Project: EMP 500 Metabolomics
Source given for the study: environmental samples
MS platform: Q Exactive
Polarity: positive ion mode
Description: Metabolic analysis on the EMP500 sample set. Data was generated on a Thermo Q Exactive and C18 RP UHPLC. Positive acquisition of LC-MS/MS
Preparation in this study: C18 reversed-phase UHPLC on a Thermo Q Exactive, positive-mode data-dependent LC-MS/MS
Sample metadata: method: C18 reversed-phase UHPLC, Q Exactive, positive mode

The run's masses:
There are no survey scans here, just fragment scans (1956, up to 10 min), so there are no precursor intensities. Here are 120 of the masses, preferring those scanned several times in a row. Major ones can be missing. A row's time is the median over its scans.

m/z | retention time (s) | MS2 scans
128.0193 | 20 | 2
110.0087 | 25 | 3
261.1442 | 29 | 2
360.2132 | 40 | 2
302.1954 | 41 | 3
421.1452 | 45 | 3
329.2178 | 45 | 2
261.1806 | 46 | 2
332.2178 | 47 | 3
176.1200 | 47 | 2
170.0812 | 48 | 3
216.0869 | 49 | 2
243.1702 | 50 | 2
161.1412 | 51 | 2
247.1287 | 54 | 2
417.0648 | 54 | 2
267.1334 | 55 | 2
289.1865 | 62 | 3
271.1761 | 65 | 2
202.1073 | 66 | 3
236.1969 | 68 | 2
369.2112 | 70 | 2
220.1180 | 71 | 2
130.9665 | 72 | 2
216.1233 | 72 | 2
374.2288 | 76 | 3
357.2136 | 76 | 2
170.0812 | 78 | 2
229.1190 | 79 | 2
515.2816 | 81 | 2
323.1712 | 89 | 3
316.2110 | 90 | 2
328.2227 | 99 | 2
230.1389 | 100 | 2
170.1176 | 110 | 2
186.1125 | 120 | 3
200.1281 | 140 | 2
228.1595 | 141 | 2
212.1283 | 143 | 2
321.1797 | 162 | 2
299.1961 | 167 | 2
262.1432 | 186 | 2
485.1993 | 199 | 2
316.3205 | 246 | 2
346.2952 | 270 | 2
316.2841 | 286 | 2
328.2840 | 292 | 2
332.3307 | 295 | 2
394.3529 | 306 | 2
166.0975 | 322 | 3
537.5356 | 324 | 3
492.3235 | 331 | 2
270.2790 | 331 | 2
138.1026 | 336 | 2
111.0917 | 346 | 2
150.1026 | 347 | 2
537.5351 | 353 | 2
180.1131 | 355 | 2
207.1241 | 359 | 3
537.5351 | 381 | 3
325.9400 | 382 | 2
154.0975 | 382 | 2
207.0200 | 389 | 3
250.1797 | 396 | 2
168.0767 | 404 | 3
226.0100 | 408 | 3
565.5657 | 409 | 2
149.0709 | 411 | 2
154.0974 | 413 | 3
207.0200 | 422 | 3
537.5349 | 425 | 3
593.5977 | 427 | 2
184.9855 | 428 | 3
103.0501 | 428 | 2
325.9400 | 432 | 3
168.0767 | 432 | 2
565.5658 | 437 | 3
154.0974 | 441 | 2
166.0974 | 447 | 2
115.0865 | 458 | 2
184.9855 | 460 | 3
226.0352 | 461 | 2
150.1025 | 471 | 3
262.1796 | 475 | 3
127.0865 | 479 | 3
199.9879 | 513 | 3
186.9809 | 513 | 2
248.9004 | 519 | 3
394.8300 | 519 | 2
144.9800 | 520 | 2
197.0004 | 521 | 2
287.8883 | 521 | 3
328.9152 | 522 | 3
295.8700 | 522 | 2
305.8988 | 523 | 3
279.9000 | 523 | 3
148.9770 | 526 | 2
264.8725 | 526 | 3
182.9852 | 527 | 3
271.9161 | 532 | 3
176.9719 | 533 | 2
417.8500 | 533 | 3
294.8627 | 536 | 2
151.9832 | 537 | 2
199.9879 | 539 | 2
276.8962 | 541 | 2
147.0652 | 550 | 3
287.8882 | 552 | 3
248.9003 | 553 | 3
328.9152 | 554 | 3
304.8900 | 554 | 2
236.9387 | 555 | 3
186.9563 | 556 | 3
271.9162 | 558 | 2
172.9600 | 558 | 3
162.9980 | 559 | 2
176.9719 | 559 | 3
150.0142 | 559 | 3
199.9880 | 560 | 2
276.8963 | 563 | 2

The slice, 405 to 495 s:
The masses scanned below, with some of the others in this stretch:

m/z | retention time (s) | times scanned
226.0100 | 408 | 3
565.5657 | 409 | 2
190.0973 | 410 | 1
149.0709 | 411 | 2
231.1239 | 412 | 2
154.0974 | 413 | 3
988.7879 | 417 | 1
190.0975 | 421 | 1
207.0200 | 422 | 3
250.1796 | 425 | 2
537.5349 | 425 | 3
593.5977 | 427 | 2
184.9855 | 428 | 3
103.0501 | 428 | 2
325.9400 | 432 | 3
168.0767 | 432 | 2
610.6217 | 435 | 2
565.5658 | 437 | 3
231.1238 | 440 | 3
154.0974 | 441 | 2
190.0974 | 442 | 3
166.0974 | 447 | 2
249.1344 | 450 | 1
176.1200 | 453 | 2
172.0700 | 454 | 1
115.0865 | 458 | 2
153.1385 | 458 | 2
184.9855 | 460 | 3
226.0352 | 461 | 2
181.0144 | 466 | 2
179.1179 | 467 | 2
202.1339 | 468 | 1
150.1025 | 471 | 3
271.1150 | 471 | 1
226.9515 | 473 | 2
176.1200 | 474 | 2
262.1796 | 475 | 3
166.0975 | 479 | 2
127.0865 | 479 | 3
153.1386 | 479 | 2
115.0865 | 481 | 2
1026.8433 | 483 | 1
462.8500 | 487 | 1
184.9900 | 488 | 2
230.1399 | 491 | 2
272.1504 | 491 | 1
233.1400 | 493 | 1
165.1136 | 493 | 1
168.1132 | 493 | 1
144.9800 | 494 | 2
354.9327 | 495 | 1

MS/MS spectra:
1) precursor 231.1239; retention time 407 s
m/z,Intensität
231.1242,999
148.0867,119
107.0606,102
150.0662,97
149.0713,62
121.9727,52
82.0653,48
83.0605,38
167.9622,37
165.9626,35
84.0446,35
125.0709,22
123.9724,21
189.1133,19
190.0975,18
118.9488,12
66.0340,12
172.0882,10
C12H15N4O+; most likely C12H14N4O as [M+H]+. No structure assigned.
Possible structures for C12H14N4O [M+H]+ (probability):
Cc1cc(-n2c(C)nc(C)cc2=O)nc(C)n1 (in silico): 6%
Cc1cc(N2N=C(C3CC3)CC2=O)nc(C)n1: 4%
not listed: 90%
Fragment ions:
66.0340 C4H4N+
82.0653 C5H8N+
83.0605 C4H7N2+
84.0446 C4H6NO+
107.0606 C6H7N2+
125.0709 C6H9N2O+
148.0867 C8H10N3+
149.0713 C8H9N2O+
150.0662 C7H8N3O+
189.1133 C10H13N4+
190.0975 C10H12N3O+
231.1242 precursor

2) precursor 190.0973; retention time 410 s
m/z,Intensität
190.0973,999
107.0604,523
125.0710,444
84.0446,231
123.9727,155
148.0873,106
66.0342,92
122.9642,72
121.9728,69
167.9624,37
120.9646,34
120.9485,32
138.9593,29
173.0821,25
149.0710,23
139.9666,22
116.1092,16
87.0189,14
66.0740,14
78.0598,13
C10H12N3O+; most likely C10H11N3O as [M+H]+. No structure assigned.
Possible structures for C10H11N3O [M+H]+ (probability):
Cc1cc(C)n2c(=O)cc(C)nc2n1 (in silico): 20%
not listed: 80%
Fragment ions:
66.0342 C4H4N+
84.0446 C4H6NO+
107.0604 C6H7N2+
125.0710 C6H9N2O+
148.0873 C8H10N3+
149.0710 C8H9N2O+
190.0973 precursor

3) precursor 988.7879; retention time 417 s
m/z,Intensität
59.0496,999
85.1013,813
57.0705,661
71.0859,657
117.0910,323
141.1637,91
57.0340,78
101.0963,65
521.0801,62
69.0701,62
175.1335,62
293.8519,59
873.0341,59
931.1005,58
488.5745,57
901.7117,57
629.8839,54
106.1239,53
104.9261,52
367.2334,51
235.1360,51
Fragments with one fitting formula: 141.1637 C10H21+, 101.0963 C6H13O+, 85.1013 C6H13+, 71.0859 C5H11+, 69.0701 C5H9+, 59.0496 C3H7O+, 57.0705 C4H9+, 57.0340 C3H5O+.

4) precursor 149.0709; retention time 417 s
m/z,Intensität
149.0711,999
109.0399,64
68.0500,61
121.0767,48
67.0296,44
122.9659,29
C8H9N2O+; most likely C8H8N2O as [M+H]+. No structure assigned.
Possible structures for C8H8N2O [M+H]+ (probability):
7-methylidene-5,6-dihydropyrano[2,3-d]pyrimidine, C=C1CCc2cncnc2O1: 28%
Cc1cnc2n1C=CCC2=O (in silico): 3%
not listed: 69%
Fragment ions:
67.0296 C3H3N2+
68.0500 C4H6N+
109.0399 C5H5N2O+
121.0767 C7H9N2+
149.0711 precursor

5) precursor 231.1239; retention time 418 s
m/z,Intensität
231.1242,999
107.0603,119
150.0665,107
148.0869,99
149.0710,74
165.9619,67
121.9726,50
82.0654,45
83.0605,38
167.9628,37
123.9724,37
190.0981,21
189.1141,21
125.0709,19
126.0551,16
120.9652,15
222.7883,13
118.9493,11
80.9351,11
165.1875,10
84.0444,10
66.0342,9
C12H15N4O+; most likely C12H14N4O as [M+H]+. No structure assigned.
Possible structures for C12H14N4O [M+H]+ (probability):
Cc1cc(-n2c(C)nc(C)cc2=O)nc(C)n1 (in silico): 6%
Cc1cc(N2N=C(C3CC3)CC2=O)nc(C)n1: 4%
not listed: 90%
Fragment ions:
66.0342 C4H4N+
82.0654 C5H8N+
83.0605 C4H7N2+
84.0444 C4H6NO+
107.0603 C6H7N2+
125.0709 C6H9N2O+
148.0869 C8H10N3+
149.0710 C8H9N2O+
150.0665 C7H8N3O+
189.1141 C10H13N4+
190.0981 C10H12N3O+
231.1242 precursor

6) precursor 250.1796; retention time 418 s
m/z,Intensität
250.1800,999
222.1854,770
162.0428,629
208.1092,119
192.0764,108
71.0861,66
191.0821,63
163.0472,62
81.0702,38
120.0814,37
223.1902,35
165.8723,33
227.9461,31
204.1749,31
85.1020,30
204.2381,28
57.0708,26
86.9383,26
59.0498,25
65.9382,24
C15H24NO2+; most likely C15H23NO2 as [M+H]+. No structure assigned.

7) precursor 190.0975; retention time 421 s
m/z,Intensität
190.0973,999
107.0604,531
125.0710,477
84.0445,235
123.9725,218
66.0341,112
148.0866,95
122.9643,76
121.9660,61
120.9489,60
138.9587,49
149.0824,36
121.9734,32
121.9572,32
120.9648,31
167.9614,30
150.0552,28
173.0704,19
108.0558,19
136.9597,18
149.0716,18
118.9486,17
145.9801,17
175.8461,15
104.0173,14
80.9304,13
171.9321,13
C10H12N3O+; most likely C10H11N3O as [M+H]+. No structure assigned.
Possible structures for C10H11N3O [M+H]+ (probability):
Cc1cc(C)n2c(=O)cc(C)nc2n1 (in silico): 20%
not listed: 80%
Fragment ions:
66.0341 C4H4N+
84.0445 C4H6NO+
107.0604 C6H7N2+
125.0710 C6H9N2O+
148.0866 C8H10N3+
190.0973 precursor

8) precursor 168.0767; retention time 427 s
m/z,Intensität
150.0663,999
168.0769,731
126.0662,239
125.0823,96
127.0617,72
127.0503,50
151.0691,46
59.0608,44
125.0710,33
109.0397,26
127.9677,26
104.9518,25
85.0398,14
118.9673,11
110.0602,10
C7H10N3O2+; most likely C7H9N3O2 as [M+H]+. No structure assigned.
Possible structures for C7H9N3O2 [M+H]+ (probability):
N-(6-methoxypyrimidin-4-yl)acetamide, COc1cc(NC(C)=O)ncn1: 6%
CC(=O)c1c(N)nc(C)[nH]c1=O (in silico): 4%
N-(2-methyl-6-oxo-1H-pyrimidin-4-yl)acetamide, CC(=O)Nc1cc(=O)[nH]c(C)n1 (in silico): 3%
not listed: 87%
Fragment ions:
59.0608 C2H7N2+
126.0662 C5H8N3O+
127.0503 C5H7N2O2+
150.0663 C7H8N3O+
168.0769 precursor

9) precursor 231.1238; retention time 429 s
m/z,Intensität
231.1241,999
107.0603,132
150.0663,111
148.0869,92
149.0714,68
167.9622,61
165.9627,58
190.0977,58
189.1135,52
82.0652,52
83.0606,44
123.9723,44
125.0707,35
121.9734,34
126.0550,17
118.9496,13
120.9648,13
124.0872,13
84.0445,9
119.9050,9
The ion is C12H15N4O+.
Fragment ions:
82.0652 C5H8N+
83.0606 C4H7N2+
84.0445 C4H6NO+
107.0603 C6H7N2+
124.0872 C6H10N3+
125.0707 C6H9N2O+
148.0869 C8H10N3+
149.0714 C8H9N2O+
150.0663 C7H8N3O+
189.1135 C10H13N4+
190.0977 C10H12N3O+
231.1241 precursor

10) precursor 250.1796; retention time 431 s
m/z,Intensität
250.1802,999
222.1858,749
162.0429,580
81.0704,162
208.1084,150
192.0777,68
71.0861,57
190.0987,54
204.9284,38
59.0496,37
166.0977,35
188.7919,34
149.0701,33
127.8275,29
C15H24NO2+; most likely C15H23NO2 as [M+H]+. No structure assigned. Class: Pyridines and derivatives.
Possible structures for C15H23NO2 [M+H]+ (probability):
5-nonylpyridine-2-carboxylic acid, CCCCCCCCCc1ccc(C(=O)O)nc1: 18%
not listed: 82%
Fragment ions:
59.0496 C3H7O+
71.0861 C5H11+
81.0704 C6H9+
222.1858 C14H24NO+
250.1802 precursor

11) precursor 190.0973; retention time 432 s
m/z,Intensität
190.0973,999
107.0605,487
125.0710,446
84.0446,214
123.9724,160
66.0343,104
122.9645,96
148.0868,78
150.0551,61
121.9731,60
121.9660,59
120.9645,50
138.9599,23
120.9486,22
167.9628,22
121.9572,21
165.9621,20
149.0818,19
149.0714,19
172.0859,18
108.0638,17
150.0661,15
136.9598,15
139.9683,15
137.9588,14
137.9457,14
C10H12N3O+; most likely C10H11N3O as [M+H]+. No structure assigned.
Possible structures for C10H11N3O [M+H]+ (probability):
Cc1cc(C)n2c(=O)cc(C)nc2n1 (in silico): 20%
not listed: 80%
Fragment ions:
66.0343 C4H4N+
84.0446 C4H6NO+
107.0605 C6H7N2+
125.0710 C6H9N2O+
148.0868 C8H10N3+
190.0973 precursor

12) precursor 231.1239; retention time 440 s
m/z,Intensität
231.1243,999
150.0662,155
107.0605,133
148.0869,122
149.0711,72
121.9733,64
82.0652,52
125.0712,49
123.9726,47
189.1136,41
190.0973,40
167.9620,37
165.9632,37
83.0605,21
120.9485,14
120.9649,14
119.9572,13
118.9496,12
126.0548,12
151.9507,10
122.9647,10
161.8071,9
C12H15N4O+; most likely C12H14N4O as [M+H]+. No structure assigned.
Possible structures for C12H14N4O [M+H]+ (probability):
Cc1cc(-n2c(C)nc(C)cc2=O)nc(C)n1 (in silico): 6%
Cc1cc(N2N=C(C3CC3)CC2=O)nc(C)n1: 4%
not listed: 90%
Fragment ions:
82.0652 C5H8N+
83.0605 C4H7N2+
107.0605 C6H7N2+
125.0712 C6H9N2O+
148.0869 C8H10N3+
149.0711 C8H9N2O+
150.0662 C7H8N3O+
189.1136 C10H13N4+
190.0973 C10H12N3O+
231.1243 precursor

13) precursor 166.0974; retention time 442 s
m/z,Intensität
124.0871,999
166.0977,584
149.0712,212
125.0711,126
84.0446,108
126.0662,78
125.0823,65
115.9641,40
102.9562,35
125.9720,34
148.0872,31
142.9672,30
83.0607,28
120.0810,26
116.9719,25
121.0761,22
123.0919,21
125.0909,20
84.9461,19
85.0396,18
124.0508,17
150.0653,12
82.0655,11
The ion is C8H12N3O+.
Fragment ions:
84.0446 C4H6NO+
124.0871 C6H10N3+
125.0711 C6H9N2O+
126.0662 C5H8N3O+
149.0712 C8H9N2O+
166.0977 precursor

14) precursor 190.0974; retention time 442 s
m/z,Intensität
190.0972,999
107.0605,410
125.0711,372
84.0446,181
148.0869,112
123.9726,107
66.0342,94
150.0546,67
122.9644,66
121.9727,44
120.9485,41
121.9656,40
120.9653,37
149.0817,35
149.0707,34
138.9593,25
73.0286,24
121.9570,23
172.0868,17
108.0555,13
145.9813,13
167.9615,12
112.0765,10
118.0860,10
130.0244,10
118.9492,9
C10H12N3O+; most likely C10H11N3O as [M+H]+. No structure assigned.
Possible structures for C10H11N3O [M+H]+ (probability):
Cc1cc(C)n2c(=O)cc(C)nc2n1 (in silico): 20%
not listed: 80%
Fragment ions:
66.0342 C4H4N+
84.0446 C4H6NO+
107.0605 C6H7N2+
125.0711 C6H9N2O+
148.0869 C8H10N3+
149.0707 C8H9N2O+
172.0868 C10H10N3+
190.0972 precursor

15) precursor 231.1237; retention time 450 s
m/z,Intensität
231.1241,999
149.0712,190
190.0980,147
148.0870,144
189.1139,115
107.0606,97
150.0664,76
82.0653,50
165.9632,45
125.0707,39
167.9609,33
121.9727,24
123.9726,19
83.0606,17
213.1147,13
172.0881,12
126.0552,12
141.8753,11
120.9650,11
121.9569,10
The ion is C12H15N4O+.
Fragment ions:
82.0653 C5H8N+
83.0606 C4H7N2+
107.0606 C6H7N2+
125.0707 C6H9N2O+
148.0870 C8H10N3+
149.0712 C8H9N2O+
150.0664 C7H8N3O+
189.1139 C10H13N4+
190.0980 C10H12N3O+
213.1147 C12H13N4+
231.1241 precursor

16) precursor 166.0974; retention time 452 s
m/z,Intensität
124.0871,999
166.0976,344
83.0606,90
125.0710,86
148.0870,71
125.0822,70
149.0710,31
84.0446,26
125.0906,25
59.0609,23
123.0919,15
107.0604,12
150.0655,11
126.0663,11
C8H12N3O+; most likely C8H11N3O as [M+H]+. No structure assigned.
Possible structures for C8H11N3O [M+H]+ (probability):
N-(2,5-dimethylpyrimidin-4-yl)acetamide, CC(=O)Nc1nc(C)ncc1C (in silico): 9%
CC(=O)Nc1cnc(C)nc1C (in silico): 4%
CC(=O)Nc1nc(C)cnc1C (in silico): 4%
not listed: 83%
Fragment ions:
83.0606 C4H7N2+
124.0871 C6H10N3+
125.0710 C6H9N2O+
148.0870 C8H10N3+
166.0976 precursor

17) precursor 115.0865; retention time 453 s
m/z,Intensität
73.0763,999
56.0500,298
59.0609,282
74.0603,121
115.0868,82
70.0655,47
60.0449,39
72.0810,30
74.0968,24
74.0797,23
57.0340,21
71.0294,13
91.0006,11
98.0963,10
C5H11N2O+; most likely C5H10N2O as [M+H]+. No structure assigned.
Possible structures for C5H10N2O [M+H]+ (probability):
N-(1-aminopropylidene)acetamide, CCC(N)=NC(C)=O: 11%
N-ethanimidoyl-N-methylacetamide, CC(=N)N(C)C(C)=O: 5%
not listed: 84%
Fragment ions:
56.0500 C3H6N+
59.0609 C2H7N2+
70.0655 C4H8N+
73.0763 C3H9N2+
74.0603 C3H8NO+
115.0868 precursor

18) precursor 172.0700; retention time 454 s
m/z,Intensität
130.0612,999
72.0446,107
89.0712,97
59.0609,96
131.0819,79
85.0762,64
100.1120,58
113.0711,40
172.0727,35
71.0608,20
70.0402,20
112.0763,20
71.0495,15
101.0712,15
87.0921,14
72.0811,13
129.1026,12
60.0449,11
C6H10N3O3+; most likely C6H9N3O3 as [M+H]+. No structure assigned.
Fragment ions:
59.0609 C2H7N2+
72.0446 C3H6NO+
85.0762 C4H9N2+
89.0712 C3H9N2O+
130.0612 C4H8N3O2+
172.0727 precursor

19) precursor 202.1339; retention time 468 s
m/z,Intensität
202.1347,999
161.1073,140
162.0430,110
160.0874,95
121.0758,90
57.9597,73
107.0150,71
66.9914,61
The ion is C12H16N3+.
Fragment ions:
121.0758 C7H9N2+
160.0874 C9H10N3+
161.1073 C10H13N2+
202.1347 precursor

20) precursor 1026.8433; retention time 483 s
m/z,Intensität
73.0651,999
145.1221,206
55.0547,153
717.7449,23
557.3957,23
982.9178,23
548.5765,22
Fragments with one fitting formula: 73.0651 C4H9O+, 55.0547 C4H7+.

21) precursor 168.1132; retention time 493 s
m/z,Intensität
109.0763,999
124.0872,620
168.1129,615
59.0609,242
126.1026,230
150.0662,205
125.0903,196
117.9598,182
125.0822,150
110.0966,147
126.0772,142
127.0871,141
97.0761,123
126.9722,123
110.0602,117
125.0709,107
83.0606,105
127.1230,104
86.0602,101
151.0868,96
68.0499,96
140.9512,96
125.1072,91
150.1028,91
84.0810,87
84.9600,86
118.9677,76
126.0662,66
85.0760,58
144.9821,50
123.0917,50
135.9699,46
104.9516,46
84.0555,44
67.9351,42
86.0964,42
C8H14N3O+; most likely C8H13N3O as [M+H]+. No structure assigned.
Fragment ions:
59.0609 C2H7N2+
68.0499 C4H6N+
83.0606 C4H7N2+
84.0555 C3H6N3+
84.0810 C5H10N+
85.0760 C4H9N2+
86.0602 C4H8NO+
86.0964 C5H12N+
97.0761 C5H9N2+
109.0763 C6H9N2+
110.0602 C6H8NO+
110.0966 C7H12N+
123.0917 C7H11N2+
124.0872 C6H10N3+
125.0709 C6H9N2O+
125.1072 C7H13N2+
126.0662 C5H8N3O+
126.1026 C6H12N3+
127.0871 C6H11N2O+
150.1028 C8H12N3+
151.0868 C8H11N2O+
168.1129 precursor

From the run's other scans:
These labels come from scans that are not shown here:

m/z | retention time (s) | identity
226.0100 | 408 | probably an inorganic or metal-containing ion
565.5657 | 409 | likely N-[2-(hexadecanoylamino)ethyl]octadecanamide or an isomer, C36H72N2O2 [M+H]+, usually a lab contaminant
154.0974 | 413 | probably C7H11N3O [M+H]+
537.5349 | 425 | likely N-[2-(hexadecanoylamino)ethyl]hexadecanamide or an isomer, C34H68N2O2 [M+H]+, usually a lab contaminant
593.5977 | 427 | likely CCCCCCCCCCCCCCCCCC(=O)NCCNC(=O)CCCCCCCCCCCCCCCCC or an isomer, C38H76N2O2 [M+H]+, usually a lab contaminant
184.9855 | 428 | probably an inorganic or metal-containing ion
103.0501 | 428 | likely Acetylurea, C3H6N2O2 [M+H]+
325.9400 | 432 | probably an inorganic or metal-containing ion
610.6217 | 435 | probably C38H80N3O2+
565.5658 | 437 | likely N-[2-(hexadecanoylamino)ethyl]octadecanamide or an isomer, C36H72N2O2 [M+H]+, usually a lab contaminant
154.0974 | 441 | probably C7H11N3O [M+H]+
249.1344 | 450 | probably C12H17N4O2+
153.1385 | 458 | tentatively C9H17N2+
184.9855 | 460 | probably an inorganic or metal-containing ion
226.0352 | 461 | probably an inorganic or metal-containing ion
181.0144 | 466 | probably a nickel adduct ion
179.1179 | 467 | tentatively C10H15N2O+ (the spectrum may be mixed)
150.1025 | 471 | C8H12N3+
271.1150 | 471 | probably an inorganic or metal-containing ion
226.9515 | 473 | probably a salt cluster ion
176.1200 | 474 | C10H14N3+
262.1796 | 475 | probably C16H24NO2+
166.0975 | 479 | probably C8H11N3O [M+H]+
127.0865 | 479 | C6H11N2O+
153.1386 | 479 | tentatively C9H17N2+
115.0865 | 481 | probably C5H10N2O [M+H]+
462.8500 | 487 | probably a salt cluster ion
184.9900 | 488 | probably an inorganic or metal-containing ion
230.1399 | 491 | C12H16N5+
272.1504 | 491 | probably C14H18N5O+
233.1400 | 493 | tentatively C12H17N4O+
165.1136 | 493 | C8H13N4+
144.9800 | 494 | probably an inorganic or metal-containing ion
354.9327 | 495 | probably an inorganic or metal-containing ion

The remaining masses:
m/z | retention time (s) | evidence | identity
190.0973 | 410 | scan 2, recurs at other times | probably C10H11N3O [M+H]+ (perhaps background, or a peak's tail)
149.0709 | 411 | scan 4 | probably C8H8N2O [M+H]+
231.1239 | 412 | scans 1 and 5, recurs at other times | probably C12H14N4O [M+H]+ (perhaps background, or a peak's tail)
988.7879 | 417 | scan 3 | unknown
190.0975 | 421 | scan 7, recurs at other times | probably C10H11N3O [M+H]+ (perhaps background, or a peak's tail)
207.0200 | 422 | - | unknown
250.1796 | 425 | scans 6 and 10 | probably C15H23NO2 [M+H]+
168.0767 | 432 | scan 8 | probably C7H9N3O2 [M+H]+
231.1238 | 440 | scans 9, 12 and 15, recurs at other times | probably C12H14N4O [M+H]+ (perhaps background, or a peak's tail)
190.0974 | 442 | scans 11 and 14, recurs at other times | probably C10H11N3O [M+H]+ (perhaps background, or a peak's tail)
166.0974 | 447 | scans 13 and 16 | probably C8H11N3O [M+H]+
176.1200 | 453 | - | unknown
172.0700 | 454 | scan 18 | probably C6H9N3O3 [M+H]+
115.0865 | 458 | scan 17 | probably C5H10N2O [M+H]+
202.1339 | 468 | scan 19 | C12H16N3+
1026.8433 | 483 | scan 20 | unknown
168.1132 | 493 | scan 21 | probably C8H13N3O [M+H]+